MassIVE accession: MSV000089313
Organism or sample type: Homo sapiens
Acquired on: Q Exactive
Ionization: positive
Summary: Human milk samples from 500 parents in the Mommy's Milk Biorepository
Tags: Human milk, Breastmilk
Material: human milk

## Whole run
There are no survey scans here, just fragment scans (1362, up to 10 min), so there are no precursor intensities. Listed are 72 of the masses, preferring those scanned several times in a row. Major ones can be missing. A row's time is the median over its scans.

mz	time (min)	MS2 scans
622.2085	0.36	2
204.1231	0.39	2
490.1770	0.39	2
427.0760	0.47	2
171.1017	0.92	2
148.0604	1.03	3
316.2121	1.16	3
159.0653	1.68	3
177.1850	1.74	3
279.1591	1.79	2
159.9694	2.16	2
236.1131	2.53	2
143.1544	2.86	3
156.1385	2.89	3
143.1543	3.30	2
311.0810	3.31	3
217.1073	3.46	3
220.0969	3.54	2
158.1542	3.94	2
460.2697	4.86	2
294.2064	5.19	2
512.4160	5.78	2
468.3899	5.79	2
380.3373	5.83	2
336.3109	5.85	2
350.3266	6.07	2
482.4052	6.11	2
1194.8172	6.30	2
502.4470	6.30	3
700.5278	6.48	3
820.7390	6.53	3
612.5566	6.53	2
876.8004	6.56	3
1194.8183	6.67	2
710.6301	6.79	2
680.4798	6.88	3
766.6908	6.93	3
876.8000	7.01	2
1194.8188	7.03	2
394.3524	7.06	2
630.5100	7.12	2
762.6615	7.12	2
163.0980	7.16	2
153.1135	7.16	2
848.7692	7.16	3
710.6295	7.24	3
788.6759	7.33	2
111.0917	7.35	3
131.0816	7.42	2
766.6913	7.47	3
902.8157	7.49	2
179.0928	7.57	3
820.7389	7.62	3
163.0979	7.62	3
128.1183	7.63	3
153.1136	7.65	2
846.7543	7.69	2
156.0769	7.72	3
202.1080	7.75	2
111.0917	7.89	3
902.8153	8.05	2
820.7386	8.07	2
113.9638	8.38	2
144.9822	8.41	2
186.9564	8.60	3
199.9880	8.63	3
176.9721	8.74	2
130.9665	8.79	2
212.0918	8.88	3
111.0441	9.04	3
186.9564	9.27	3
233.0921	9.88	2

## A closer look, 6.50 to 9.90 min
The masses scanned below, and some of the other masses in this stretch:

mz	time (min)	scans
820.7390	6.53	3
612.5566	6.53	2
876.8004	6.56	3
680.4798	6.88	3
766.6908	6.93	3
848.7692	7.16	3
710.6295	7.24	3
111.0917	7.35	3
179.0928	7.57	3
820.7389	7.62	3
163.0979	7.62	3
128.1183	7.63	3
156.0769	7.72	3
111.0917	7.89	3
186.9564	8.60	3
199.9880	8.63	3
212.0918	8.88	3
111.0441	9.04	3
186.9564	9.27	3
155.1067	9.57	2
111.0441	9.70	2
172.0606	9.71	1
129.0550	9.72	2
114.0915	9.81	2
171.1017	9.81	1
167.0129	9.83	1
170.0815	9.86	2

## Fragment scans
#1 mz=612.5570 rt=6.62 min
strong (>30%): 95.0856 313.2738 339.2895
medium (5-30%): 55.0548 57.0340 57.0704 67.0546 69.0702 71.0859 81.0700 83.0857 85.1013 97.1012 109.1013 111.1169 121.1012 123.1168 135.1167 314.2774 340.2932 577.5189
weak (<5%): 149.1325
diacylglycerol; DG 16:0_18:1; C37H70O5; [M+NH4]+.
Peak formulas, by exact mass:
55.0548 C4H7+
57.0340 C3H5O+
57.0704 C4H9+
67.0546 C5H7+
69.0702 C5H9+
71.0859 C5H11+
81.0700 C6H9+
83.0857 C6H11+
85.1013 C6H13+
95.0856 C7H11+
97.1012 C7H13+
109.1013 C8H13+
111.1169 C8H15+
121.1012 C9H13+
123.1168 C9H15+
135.1167 C10H15+
149.1325 C11H17+
313.2738 C19H37O3+
339.2895 C21H39O3+
577.5189 C37H69O4+ (H2O + NH3 lost)

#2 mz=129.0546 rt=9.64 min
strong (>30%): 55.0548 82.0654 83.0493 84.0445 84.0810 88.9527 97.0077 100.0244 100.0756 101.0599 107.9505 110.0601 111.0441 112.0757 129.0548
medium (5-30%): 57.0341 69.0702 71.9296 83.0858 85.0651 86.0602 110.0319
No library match. Formula: undetermined. Losses from the precursor: H2O to 111.0441, CO to 101.0599, CH2O2 to 83.0493, C2H2O3 to 55.0548. By mass alone: 111.0441 C6H7O2+, 101.0599 C5H9O2+, 85.0651 C5H9O+, 84.0445 C4H6NO+, 83.0493 C5H7O+, 69.0702 C5H9+.

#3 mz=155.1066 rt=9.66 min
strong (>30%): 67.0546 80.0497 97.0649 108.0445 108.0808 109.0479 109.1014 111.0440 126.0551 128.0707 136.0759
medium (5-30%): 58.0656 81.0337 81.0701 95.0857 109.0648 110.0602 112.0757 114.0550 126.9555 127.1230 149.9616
C9H15O2+; most likely C9H14O2 as [M+H]+. No structure assigned. Some main peaks are unassigned, so the spectrum may be mixed.

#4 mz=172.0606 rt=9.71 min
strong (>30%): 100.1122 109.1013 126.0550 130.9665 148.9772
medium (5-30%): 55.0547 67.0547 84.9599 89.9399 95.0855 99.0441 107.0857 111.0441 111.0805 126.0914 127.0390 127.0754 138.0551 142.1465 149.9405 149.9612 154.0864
The ion is C7H10NO4+. A better scan would help confirm this. Some main peaks are unassigned, so the spectrum may be mixed.

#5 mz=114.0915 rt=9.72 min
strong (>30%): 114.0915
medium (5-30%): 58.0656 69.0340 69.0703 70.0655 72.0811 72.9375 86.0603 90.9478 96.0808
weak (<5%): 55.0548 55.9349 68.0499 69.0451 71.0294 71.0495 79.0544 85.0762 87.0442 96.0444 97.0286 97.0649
C6H12NO+; most likely C6H11NO as [M+H]+. No structure assigned. (p = 0.80).
Candidates for C6H11NO [M+H]+, with the chance of each:
Caprolactam, OC1=NCCCCC1, p=0.19
3-iminohexan-2-one, CCCC(=N)C(C)=O, p=0.05
other, p=0.76
Peak formulas, by exact mass:
55.0548 C4H7+ (C2H5NO lost)
58.0656 C3H8N+ (C3H4O lost)
68.0499 C4H6N+ (C2H6O lost)
69.0340 C4H5O+ (C2H7N lost)
69.0703 C5H9+ (CH3NO lost)
70.0655 C4H8N+ (C2H4O lost)
71.0495 C4H7O+ (C2H5N lost)
72.0811 C4H10N+ (C2H2O lost)
79.0544 C6H7+ (H2O + NH3 lost)
86.0603 C4H8NO+ (C2H4 lost)
96.0808 C6H10N+ (H2O lost)
97.0649 C6H9O+ (NH3 lost)
114.0915 C6H12NO+ (precursor)

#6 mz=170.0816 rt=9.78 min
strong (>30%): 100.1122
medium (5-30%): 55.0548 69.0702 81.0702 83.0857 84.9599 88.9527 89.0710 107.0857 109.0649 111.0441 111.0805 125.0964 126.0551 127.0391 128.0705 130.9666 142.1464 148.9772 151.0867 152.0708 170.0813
Best ion formula, uncertain: C8H12NO3+. This ion alone may not settle the call. Some main peaks are unassigned, so the spectrum may be mixed.

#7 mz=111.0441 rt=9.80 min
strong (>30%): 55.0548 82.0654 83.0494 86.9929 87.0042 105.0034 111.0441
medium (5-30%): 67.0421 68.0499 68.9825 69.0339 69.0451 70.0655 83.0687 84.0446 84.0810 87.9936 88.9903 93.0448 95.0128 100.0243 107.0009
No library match. Formula: undetermined. Losses from the precursor: CO to 83.0494, C2H2O to 69.0339. By mass alone: 95.0128 C5H3O2+, 83.0494 C5H7O+, 69.0451 C3H5N2+, 69.0339 C4H5O+.

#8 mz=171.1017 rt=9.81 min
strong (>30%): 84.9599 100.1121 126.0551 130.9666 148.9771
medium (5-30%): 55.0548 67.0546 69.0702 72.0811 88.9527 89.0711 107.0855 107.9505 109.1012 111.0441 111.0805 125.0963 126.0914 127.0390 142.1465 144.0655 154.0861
C9H15O3+; most likely C9H14O3 as [M+H]+. No structure assigned. Some main peaks are unassigned, so the spectrum may be mixed.

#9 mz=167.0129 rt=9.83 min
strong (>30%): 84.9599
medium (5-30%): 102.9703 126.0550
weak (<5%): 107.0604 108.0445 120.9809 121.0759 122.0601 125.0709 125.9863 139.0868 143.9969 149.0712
Likely calcium adduct ion: CaC5H7N2O2+. (p = 0.65)

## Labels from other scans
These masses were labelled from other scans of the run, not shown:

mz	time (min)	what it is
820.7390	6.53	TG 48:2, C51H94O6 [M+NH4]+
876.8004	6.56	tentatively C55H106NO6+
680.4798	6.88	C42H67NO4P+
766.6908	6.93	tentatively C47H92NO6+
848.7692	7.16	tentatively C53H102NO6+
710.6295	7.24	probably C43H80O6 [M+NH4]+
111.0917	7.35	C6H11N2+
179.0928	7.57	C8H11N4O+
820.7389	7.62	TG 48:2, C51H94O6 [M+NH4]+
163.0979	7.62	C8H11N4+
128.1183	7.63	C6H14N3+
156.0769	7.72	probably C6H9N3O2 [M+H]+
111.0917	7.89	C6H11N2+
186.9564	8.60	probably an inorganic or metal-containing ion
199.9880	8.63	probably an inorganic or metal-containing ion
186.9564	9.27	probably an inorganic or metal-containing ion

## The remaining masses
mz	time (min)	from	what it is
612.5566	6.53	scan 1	DG 16:0_18:1, C37H70O5 [M+NH4]+
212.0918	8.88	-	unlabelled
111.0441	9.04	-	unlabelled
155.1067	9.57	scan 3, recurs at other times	probably C9H14O2 [M+H]+ (the spectrum may be mixed) (perhaps background, or a peak's tail)
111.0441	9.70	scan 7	unlabelled
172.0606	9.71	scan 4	probably C7H10NO4+ (the spectrum may be mixed)
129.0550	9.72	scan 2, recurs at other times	unlabelled (perhaps background, or a peak's tail)
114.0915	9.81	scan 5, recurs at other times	probably C6H11NO [M+H]+ (perhaps background, or a peak's tail)
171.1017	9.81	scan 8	probably C9H14O3 [M+H]+ (the spectrum may be mixed)
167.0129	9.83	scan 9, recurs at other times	probably a calcium adduct ion (perhaps background, or a peak's tail)
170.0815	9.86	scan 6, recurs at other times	tentatively C8H12NO3+ (the spectrum may be mixed) (perhaps background, or a peak's tail)